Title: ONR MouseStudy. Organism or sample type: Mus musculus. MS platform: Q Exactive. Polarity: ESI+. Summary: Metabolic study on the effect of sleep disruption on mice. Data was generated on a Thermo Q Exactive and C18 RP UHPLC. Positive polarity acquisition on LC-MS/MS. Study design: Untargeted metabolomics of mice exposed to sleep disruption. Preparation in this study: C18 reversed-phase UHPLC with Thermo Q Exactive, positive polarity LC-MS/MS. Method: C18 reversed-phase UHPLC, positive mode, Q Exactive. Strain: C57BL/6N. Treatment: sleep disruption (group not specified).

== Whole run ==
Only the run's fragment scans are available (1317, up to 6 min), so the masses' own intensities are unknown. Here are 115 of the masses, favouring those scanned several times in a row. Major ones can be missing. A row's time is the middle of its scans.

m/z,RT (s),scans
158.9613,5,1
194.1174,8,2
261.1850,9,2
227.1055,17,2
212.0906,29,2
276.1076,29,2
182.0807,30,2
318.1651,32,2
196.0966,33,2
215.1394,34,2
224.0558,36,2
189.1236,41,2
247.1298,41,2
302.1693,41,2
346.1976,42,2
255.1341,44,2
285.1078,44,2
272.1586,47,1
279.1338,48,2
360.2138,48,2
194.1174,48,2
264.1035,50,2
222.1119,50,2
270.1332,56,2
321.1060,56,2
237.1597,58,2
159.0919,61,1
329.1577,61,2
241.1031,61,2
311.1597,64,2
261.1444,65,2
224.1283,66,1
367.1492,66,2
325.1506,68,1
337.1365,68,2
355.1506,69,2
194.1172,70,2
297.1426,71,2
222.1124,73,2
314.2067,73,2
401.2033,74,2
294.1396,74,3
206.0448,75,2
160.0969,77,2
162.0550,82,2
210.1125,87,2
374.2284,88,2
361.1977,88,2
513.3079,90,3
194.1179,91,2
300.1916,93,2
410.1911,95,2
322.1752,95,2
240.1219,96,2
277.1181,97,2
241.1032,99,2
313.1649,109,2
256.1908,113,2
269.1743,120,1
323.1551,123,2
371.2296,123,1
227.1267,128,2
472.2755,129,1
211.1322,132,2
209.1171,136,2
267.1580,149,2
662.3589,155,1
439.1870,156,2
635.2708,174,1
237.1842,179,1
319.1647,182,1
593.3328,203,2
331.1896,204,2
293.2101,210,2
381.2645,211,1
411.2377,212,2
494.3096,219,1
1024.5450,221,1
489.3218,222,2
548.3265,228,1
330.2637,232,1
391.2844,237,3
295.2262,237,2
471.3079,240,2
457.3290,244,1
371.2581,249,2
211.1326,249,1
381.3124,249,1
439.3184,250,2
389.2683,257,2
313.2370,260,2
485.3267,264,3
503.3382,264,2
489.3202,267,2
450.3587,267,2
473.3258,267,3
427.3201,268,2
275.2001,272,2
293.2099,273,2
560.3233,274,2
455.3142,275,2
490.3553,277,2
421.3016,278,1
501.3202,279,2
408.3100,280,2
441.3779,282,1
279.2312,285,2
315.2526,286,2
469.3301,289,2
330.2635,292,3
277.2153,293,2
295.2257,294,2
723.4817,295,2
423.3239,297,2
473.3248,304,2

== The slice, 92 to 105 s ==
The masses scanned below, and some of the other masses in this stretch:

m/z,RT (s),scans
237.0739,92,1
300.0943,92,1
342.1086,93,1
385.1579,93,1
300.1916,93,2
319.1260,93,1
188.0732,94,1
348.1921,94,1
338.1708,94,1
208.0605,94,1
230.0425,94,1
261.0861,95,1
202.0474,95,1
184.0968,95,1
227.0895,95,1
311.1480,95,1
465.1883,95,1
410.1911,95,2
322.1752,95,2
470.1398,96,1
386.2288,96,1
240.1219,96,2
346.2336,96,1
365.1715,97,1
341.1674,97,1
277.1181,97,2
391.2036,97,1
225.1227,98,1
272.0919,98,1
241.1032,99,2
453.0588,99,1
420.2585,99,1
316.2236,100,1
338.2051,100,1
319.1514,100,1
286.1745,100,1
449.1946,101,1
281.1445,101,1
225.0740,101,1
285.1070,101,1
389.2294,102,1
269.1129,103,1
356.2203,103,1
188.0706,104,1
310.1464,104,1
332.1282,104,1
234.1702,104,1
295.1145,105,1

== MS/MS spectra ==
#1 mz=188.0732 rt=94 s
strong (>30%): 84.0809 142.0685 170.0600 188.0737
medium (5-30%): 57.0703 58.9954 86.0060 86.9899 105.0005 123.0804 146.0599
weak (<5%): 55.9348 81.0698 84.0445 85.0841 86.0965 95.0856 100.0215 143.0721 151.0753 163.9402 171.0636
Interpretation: Likely formula C8H13NO2S ([M+H]+, ion C8H14NO2S+). (p = 0.84).
Peak assignments: 57.0703 = C4H9+; 58.9954 = C2H3S+; 84.0809 = C5H10N+; 86.0060 = C3H4NS+; 86.0965 = C5H12N+; 86.9899 = C3H3OS+; 105.0005 = C3H5O2S+; 123.0804 = C8H11O+; 142.0685 = C7H12NS+; 188.0737 = C8H14NO2S+ (precursor)

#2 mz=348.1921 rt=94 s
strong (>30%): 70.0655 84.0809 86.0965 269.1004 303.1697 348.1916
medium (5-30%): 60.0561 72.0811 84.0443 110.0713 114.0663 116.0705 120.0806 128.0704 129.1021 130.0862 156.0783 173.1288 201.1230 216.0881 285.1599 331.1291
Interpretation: Tentative composition C18H26N3O4+. Another ion of the same compound would help confirm this. (p = 0.88).
Peak assignments: 70.0655 = C4H8N+; 72.0811 = C4H10N+; 84.0443 = C4H6NO+; 84.0809 = C5H10N+; 86.0965 = C5H12N+; 110.0713 = C5H8N3+; 114.0663 = C4H8N3O+; 116.0705 = C5H10NO2+; 120.0806 = C8H10N+; 128.0704 = C6H10NO2+; 129.1021 = C6H13N2O+; 130.0862 = C6H12NO2+; 173.1288 = C8H17N2O2+; 201.1230 = C9H17N2O3+; 216.0881 = C12H12N2O2+•; 285.1599 = C17H21N2O2+; 303.1697 = C17H23N2O3+; 348.1916 = C18H26N3O4+ (precursor)

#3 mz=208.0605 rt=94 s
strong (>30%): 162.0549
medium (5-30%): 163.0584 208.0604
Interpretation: Likely formula C10H9NO4 ([M+H]+, ion C10H10NO4+). (p = 0.97).
Peak assignments: 162.0549 = C9H8NO2+; 208.0604 = C10H10NO4+ (precursor)

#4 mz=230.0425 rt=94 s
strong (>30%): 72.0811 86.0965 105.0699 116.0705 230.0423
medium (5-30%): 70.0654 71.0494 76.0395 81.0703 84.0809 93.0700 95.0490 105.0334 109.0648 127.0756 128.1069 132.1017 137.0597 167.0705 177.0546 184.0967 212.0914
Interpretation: Appears at about the same time as scan 3, and together they fit one molecule, C10H9NO4, as [M+H]+ there and [M+Na]+ here. Going by this scan only: Formula candidates: C5H13NO7P+ 0.57. Under C5H13NO7P+: fragment formulas: 116.0705 C5H10NO2+, 84.0809 C5H10N+, 76.0395 C2H6NO2+, 72.0811 C4H10N+, 71.0494 C4H7O+, 70.0654 C4H8N+. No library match.

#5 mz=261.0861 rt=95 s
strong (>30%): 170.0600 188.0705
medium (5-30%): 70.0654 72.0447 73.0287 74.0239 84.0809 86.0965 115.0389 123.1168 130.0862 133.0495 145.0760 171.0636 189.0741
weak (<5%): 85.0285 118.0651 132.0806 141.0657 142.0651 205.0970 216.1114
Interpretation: Likely formula C13H12N2O4 ([M+H]+, ion C13H13N2O4+). (p = 0.78).
Peak assignments: 70.0654 = C4H8N+; 72.0447 = C3H6NO+; 73.0287 = C3H5O2+; 74.0239 = C2H4NO2+; 85.0285 = C4H5O2+; 115.0389 = C5H7O3+; 132.0806 = C9H10N+; 133.0495 = C5H9O4+; 142.0651 = C10H8N+; 145.0760 = C9H9N2+; 170.0600 = C11H8NO+; 188.0705 = C11H10NO2+
Candidates for C13H12N2O4 [M+H]+, with the chance of each: 20% O=C(O)C1Cc2c([nH]c3ccccc23)C(C(=O)O)N1; 13% O=CC(=O)NC(Cc1c[nH]c2ccccc12)C(=O)O (in silico); 67% none of these

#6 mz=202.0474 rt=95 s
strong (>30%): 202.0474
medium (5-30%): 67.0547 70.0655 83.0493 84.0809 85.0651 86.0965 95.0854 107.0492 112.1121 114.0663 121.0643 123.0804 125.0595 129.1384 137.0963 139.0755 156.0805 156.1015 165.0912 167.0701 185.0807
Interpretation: Low-mass fragments fit 107.0492 C7H7O+, 83.0493 C5H7O+, 67.0547 C5H7+. No confident formula. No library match.

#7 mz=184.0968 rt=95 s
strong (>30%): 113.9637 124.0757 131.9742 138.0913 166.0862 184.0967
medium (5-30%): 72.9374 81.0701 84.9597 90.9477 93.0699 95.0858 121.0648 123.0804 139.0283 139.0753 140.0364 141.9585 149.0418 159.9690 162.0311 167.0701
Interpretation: Likely formula C9H13NO3 ([M+H]+, ion C9H14NO3+).

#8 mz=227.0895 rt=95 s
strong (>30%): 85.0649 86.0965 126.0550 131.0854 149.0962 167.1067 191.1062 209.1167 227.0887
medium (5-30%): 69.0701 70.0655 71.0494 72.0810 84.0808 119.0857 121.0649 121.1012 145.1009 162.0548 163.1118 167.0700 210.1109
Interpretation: Low-mass fragments fit 149.0962 C10H13O+, 121.1012 C9H13+, 121.0649 C8H9O+, 85.0649 C5H9O+, 84.0808 C5H10N+, 72.0810 C4H10N+, 71.0494 C4H7O+, 70.0655 C4H8N+, 69.0701 C5H9+. Possible markers: 84.0808 (lysine or pipecolate immonium), 70.0655 (proline immonium). No confident formula. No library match.

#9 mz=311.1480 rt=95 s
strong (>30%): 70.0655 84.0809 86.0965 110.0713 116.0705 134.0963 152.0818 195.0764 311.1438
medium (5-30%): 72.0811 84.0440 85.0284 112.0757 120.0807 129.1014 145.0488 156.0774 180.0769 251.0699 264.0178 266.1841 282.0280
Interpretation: Low-mass fragments fit 134.0963 C9H12N+, 120.0807 C8H10N+, 116.0705 C5H10NO2+, 86.0965 C5H12N+, 85.0284 C4H5O2+, 84.0809 C5H10N+, 84.0440 C4H6NO+, 72.0811 C4H10N+, 70.0655 C4H8N+. Possible markers: 120.0807 (phenylalanine immonium), 86.0965 (leucine or isoleucine immonium), 84.0809 (lysine or pipecolate immonium). No confident formula. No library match.

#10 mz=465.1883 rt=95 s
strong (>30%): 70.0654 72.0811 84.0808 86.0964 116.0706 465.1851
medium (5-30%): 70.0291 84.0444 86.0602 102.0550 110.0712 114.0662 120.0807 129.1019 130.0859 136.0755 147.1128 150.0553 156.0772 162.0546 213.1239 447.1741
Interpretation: Low-mass fragments fit 147.1128 C6H15N2O2+, 120.0807 C8H10N+, 116.0706 C5H10NO2+, 110.0712 C5H8N3+, 102.0550 C4H8NO2+, 86.0964 C5H12N+, 86.0602 C4H8NO+, 84.0808 C5H10N+, 84.0444 C4H6NO+, 72.0811 C4H10N+, 70.0654 C4H8N+, 70.0291 C3H4NO+. Possible markers: 120.0807 (phenylalanine immonium), 110.0712 (histidine immonium), 86.0964 (leucine or isoleucine immonium). Formula candidates: C23H25N6O5+ 0.34. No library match.

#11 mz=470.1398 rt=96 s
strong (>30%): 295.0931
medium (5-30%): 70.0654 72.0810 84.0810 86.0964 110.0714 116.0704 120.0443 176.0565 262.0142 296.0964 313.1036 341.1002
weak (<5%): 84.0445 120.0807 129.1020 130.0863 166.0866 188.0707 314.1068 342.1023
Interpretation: Likely formula C20H19N7O7 ([M+H]+, ion C20H20N7O7+). (p = 0.96). Likely class: Carboxylic acids and derivatives.
Peak assignments: 70.0654 = C4H8N+; 72.0810 = C4H10N+; 84.0810 = C5H10N+; 86.0964 = C5H12N+; 110.0714 = C5H8N3+; 116.0704 = C5H10NO2+; 120.0443 = C7H6NO+; 176.0565 = C7H6N5O+; 188.0707 = C11H10NO2+; 341.1002 = C15H13N6O4+
Candidates for C20H19N7O7 [M+H]+, with the chance of each: 45% N=c1nc(O)c2nc(CN(C=O)c3ccc(C(=O)NC(CCC(=O)O)C(=O)O)cc3)cnc2[nH]1; 55% none of these

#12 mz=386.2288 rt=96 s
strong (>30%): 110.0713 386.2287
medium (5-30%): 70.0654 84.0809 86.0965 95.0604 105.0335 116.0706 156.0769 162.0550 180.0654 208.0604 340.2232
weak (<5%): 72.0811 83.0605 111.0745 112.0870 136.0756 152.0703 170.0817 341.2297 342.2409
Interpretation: Tentative composition C18H32N3O6+. (p = 0.51).
Peak assignments: 70.0654 = C4H8N+; 72.0811 = C4H10N+; 83.0605 = C4H7N2+; 84.0809 = C5H10N+; 86.0965 = C5H12N+; 95.0604 = C5H7N2+; 105.0335 = C7H5O+; 110.0713 = C5H8N3+; 112.0870 = C5H10N3+; 116.0706 = C5H10NO2+; 136.0756 = C8H10NO+; 152.0703 = C8H10NO2+; 156.0769 = C6H10N3O2+; 162.0550 = C9H8NO2+; 170.0817 = C8H12NO3+; 180.0654 = C9H10NO3+; 208.0604 = C10H10NO4+; 340.2232 = C17H30N3O4+; 341.2297 = C17H31N3O4+•; 386.2287 = C18H32N3O6+ (precursor)

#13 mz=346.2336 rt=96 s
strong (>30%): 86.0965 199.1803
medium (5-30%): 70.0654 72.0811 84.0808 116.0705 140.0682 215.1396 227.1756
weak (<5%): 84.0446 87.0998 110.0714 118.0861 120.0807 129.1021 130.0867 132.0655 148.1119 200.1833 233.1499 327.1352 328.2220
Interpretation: Likely formula C16H31N3O5 ([M+H]+, ion C16H32N3O5+). (p = 0.98).
Peak assignments: 70.0654 = C4H8N+; 72.0811 = C4H10N+; 84.0808 = C5H10N+; 86.0965 = C5H12N+; 116.0705 = C5H10NO2+; 199.1803 = C11H23N2O+; 215.1396 = C10H19N2O3+; 227.1756 = C12H23N2O2+; 233.1499 = C10H21N2O4+

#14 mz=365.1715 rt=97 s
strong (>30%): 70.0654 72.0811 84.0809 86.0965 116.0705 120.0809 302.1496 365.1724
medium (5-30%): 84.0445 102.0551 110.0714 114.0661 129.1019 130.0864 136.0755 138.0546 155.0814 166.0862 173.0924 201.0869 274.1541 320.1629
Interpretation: Tentative composition C18H25N2O6+. (p = 0.77).
Peak assignments: 70.0654 = C4H8N+; 72.0811 = C4H10N+; 84.0445 = C4H6NO+; 84.0809 = C5H10N+; 86.0965 = C5H12N+; 102.0551 = C4H8NO2+; 116.0705 = C5H10NO2+; 120.0809 = C8H10N+; 129.1019 = C6H13N2O+; 130.0864 = C6H12NO2+; 136.0755 = C8H10NO+; 138.0546 = C7H8NO2+; 155.0814 = C7H11N2O2+; 166.0862 = C9H12NO2+; 173.0924 = C7H13N2O3+; 201.0869 = C8H13N2O4+; 365.1724 = C18H25N2O6+ (precursor)

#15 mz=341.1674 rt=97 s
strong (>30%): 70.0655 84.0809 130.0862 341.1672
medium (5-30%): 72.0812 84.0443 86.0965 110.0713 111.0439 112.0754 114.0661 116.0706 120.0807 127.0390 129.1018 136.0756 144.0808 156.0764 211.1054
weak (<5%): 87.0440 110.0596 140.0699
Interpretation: Tentative composition C14H26N2NaO6+. A better scan would help confirm this. (p = 0.78).
Peak assignments: 70.0655 = C4H8N+; 72.0812 = C4H10N+; 84.0443 = C4H6NO+; 84.0809 = C5H10N+; 86.0965 = C5H12N+; 87.0440 = C4H7O2+; 110.0596 = C6H8NO+; 111.0439 = C6H7O2+; 112.0754 = C6H10NO+; 116.0706 = C5H10NO2+; 120.0807 = C8H10N+; 127.0390 = C6H7O3+; 129.1018 = C6H13N2O+; 130.0862 = C6H12NO2+; 136.0756 = C8H10NO+; 140.0699 = C7H10NO2+; 144.0808 = C10H10N+; 211.1054 = C8H16N2NaO3+; 341.1672 = C14H26N2NaO6+ (precursor)
Candidates for C14H26N2O6 [M+Na]+, with the chance of each: 9% CC1(CNC(=O)CCNC(=O)C(O)C(C)(C)CO)OCCO1; 8% CCC(=O)OCCNC(=O)CCNC(=O)C(O)C(C)(C)CO; 83% none of these

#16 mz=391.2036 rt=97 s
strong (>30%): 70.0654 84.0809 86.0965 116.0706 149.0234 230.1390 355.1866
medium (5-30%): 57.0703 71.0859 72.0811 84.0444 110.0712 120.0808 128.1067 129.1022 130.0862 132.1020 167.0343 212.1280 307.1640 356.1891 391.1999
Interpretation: Low-mass fragments fit 132.1020 C6H14NO2+, 120.0808 C8H10N+, 116.0706 C5H10NO2+, 86.0965 C5H12N+, 84.0809 C5H10N+, 84.0444 C4H6NO+, 72.0811 C4H10N+, 71.0859 C5H11+, 70.0654 C4H8N+, 57.0703 C4H9+. Possible markers: 120.0808 (phenylalanine immonium), 86.0965 (leucine or isoleucine immonium), 84.0809 (lysine or pipecolate immonium). No confident formula. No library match.

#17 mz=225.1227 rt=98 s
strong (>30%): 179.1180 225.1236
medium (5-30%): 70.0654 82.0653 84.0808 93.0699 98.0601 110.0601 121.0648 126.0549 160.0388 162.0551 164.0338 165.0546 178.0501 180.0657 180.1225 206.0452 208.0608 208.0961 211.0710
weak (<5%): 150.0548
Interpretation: Tentative composition C11H17N2O3+. (p = 0.84).
Peak assignments: 70.0654 = C4H8N+; 82.0653 = C5H8N+; 84.0808 = C5H10N+; 93.0699 = C7H9+; 98.0601 = C5H8NO+; 110.0601 = C6H8NO+; 121.0648 = C8H9O+; 126.0549 = C6H8NO2+; 150.0548 = C8H8NO2+; 162.0551 = C9H8NO2+; 165.0546 = C9H9O3+; 179.1180 = C10H15N2O+; 180.0657 = C9H10NO3+; 208.0961 = C11H14NO3+; 225.1236 = C11H17N2O3+ (precursor)

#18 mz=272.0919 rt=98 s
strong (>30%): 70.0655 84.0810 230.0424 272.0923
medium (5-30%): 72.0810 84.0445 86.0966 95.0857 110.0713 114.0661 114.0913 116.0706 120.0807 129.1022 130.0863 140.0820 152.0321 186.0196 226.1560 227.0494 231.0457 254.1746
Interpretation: Likely formula C10H19NO4S ([M+Na]+, ion C10H19NNaO4S+). A better scan would help confirm this. (p = 0.78).
Peak assignments: 70.0655 = C4H8N+; 72.0810 = C4H10N+; 84.0445 = C4H6NO+; 84.0810 = C5H10N+; 86.0966 = C5H12N+; 95.0857 = C7H11+; 114.0913 = C6H12NO+; 116.0706 = C5H10NO2+; 120.0807 = C8H10N+; 130.0863 = C6H12NO2+; 152.0321 = C5H7NNaO3+; 186.0196 = C5H9NNaO3S+; 272.0923 = C10H19NNaO4S+ (precursor)
Candidates for C10H19NO4S [M+Na]+, with the chance of each: 26% N-acetylfelinine*, CC(=O)NC(CSC(C)(C)CCO)C(=O)O; 74% none of these

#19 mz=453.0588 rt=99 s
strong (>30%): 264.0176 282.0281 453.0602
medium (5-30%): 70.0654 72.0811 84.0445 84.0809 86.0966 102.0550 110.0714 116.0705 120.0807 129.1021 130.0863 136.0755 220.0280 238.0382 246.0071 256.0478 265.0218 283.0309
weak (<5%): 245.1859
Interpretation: Low-mass fragments fit 130.0863 C6H12NO2+, 120.0807 C8H10N+, 116.0705 C5H10NO2+, 102.0550 C4H8NO2+, 86.0966 C5H12N+, 84.0809 C5H10N+, 84.0445 C4H6NO+, 72.0811 C4H10N+, 70.0654 C4H8N+. Possible markers: 86.0966 (leucine or isoleucine immonium), 84.0809 (lysine or pipecolate immonium), 70.0654 (proline immonium). Formula candidates: C18H17N2O10S+ 0.12. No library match.

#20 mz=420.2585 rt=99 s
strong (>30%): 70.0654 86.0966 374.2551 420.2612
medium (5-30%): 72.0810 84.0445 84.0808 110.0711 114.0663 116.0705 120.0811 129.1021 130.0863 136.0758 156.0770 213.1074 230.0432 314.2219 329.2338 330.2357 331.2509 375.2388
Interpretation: Neutral losses: CH3NO to 375.2388. Low-mass fragments fit 136.0758 C8H10NO+, 130.0863 C6H12NO2+, 120.0811 C8H10N+, 116.0705 C5H10NO2+, 110.0711 C5H8N3+, 86.0966 C5H12N+, 84.0808 C5H10N+, 84.0445 C4H6NO+, 72.0810 C4H10N+, 70.0654 C4H8N+. Possible markers: 110.0711 (histidine immonium), 86.0966 (leucine or isoleucine immonium), 84.0808 (lysine or pipecolate immonium). No confident formula. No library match.

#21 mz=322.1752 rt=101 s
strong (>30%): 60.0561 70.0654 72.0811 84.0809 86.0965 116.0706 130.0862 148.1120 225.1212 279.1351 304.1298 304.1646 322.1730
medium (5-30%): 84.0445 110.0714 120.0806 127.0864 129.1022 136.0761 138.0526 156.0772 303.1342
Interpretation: Tentative composition C14H25N3NaO4+. (p = 0.54).
Peak assignments: 70.0654 = C4H8N+; 72.0811 = C4H10N+; 84.0445 = C4H6NO+; 84.0809 = C5H10N+; 86.0965 = C5H12N+; 110.0714 = C5H8N3+; 116.0706 = C5H10NO2+; 120.0806 = C8H10N+; 127.0864 = C6H11N2O+; 129.1022 = C6H13N2O+; 130.0862 = C6H12NO2+; 136.0761 = C8H10NO+; 138.0526 = C5H9NNaO2+; 148.1120 = C10H14N+; 156.0772 = C6H10N3O2+; 225.1212 = C9H18N2NaO3+; 304.1646 = C14H23N3NaO3+; 322.1730 = C14H25N3NaO4+ (precursor)

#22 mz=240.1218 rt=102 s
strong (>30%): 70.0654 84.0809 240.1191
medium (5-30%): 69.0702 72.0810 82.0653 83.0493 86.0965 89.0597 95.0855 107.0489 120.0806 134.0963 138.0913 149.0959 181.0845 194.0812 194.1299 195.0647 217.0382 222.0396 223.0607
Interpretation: Neutral losses: C2H6O to 194.0812. Formula candidates: C12H18NO4+ 0.81. Under C12H18NO4+: fragment formulas: 195.0647 C10H11O4+, 194.0812 C10H12NO3+, 149.0959 C10H13O+, 138.0913 C8H12NO+, 134.0963 C9H12N+, 120.0806 C8H10N+, 107.0489 C7H7O+, 95.0855 C7H11+, 89.0597 C4H9O2+, 86.0965 C5H12N+, 84.0809 C5H10N+, 83.0493 C5H7O+, 82.0653 C5H8N+, 72.0810 C4H10N+, 70.0654 C4H8N+, 69.0702 C5H9+. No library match.

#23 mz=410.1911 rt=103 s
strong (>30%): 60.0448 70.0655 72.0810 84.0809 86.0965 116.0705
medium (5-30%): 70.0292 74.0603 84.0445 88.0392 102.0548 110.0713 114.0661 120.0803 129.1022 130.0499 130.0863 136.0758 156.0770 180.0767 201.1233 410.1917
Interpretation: Tentatively Ile-Asp-Tyr, CCC(C)C(N)C(=O)NC(CC(=O)O)C(=O)NC(Cc1ccc(O)cc1)C(=O)O or a related isomer (C19H27N3O7, [M+H]+). A better scan would help confirm this. (p = 0.51).
Peak assignments: 60.0448 = C2H6NO+; 70.0292 = C3H4NO+; 70.0655 = C4H8N+; 72.0810 = C4H10N+; 74.0603 = C3H8NO+; 84.0445 = C4H6NO+; 84.0809 = C5H10N+; 86.0965 = C5H12N+; 88.0392 = C3H6NO2+; 102.0548 = C4H8NO2+; 110.0713 = C5H8N3+; 114.0661 = C4H8N3O+; 116.0705 = C5H10NO2+; 120.0803 = C8H10N+; 129.1022 = C6H13N2O+; 130.0499 = C5H8NO3+; 130.0863 = C6H12NO2+; 136.0758 = C8H10NO+; 156.0770 = C6H10N3O2+; 180.0767 = C8H10N3O2+; 201.1233 = C9H17N2O3+; 410.1917 = C19H28N3O7+ (precursor)
Candidates for C19H27N3O7 [M+H]+, with the chance of each: 30% Ile-Asp-Tyr, CCC(C)C(N)C(=O)NC(CC(=O)O)C(=O)NC(Cc1ccc(O)cc1)C(=O)O; 7% Leu-Asp-Tyr, CC(C)CC(N)C(=O)NC(CC(=O)O)C(=O)NC(Cc1ccc(O)cc1)C(=O)O; 63% none of these

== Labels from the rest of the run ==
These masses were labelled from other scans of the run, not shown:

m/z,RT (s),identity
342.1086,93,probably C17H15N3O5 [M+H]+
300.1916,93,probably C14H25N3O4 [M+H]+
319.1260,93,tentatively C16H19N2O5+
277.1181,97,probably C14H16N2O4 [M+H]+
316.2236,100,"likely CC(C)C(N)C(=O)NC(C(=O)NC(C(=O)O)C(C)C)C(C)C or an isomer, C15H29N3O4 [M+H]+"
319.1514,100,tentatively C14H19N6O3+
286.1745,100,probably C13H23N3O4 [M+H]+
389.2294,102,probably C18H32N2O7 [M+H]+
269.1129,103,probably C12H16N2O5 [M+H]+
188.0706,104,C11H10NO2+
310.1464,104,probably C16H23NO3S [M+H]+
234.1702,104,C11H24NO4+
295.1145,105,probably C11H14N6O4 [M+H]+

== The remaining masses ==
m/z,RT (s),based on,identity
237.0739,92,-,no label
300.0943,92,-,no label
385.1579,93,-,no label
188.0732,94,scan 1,probably C8H13NO2S [M+H]+
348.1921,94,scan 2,tentatively C18H26N3O4+
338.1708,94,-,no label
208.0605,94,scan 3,probably C10H9NO4 [M+H]+
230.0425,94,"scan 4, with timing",probably [M+Na]+ of the molecule that gives 208.0605 (C10H9NO4)
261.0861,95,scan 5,probably C13H12N2O4 [M+H]+
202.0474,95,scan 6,no label
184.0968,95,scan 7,probably C9H13NO3 [M+H]+
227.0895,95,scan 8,no label
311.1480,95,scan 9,no label
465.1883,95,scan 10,no label
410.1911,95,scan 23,"tentatively Ile-Asp-Tyr or an isomer, C19H27N3O7 [M+H]+"
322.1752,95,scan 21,tentatively C14H25N3NaO4+
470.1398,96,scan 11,probably C20H19N7O7 [M+H]+
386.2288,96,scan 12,tentatively C18H32N3O6+
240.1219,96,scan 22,no label
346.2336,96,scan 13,probably C16H31N3O5 [M+H]+
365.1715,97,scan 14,tentatively C18H25N2O6+
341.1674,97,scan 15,tentatively C14H26N2NaO6+
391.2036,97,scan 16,no label
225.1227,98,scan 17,tentatively C11H17N2O3+
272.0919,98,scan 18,probably C10H19NO4S [M+Na]+
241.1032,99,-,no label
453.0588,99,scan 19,no label
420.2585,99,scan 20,no label
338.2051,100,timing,probably [M+Na]+ of the molecule that gives 316.2236 (likely CC(C)C(N)C(=O)NC(C(=O)NC(C(=O)O)C(C)C)C(C)C or an isomer)
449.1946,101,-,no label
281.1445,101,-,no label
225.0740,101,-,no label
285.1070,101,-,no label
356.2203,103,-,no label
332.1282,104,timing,probably [M+Na]+ of the molecule that gives 310.1464 (C16H23NO3S)

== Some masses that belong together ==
- At 94 s, 2 masses probably come from one molecule, C10H9NO4: 208.0605 [M+H]+ and 230.0425 [M+Na]+.
- At 100 s, 2 masses probably come from one molecule, likely CC(C)C(N)C(=O)NC(C(=O)NC(C(=O)O)C(C)C)C(C)C or an isomer (C15H29N3O4): 316.2236 [M+H]+ and 338.2051 [M+Na]+.
- At 104 s, 2 masses probably come from one molecule, C16H23NO3S: 310.1464 [M+H]+ and 332.1282 [M+Na]+.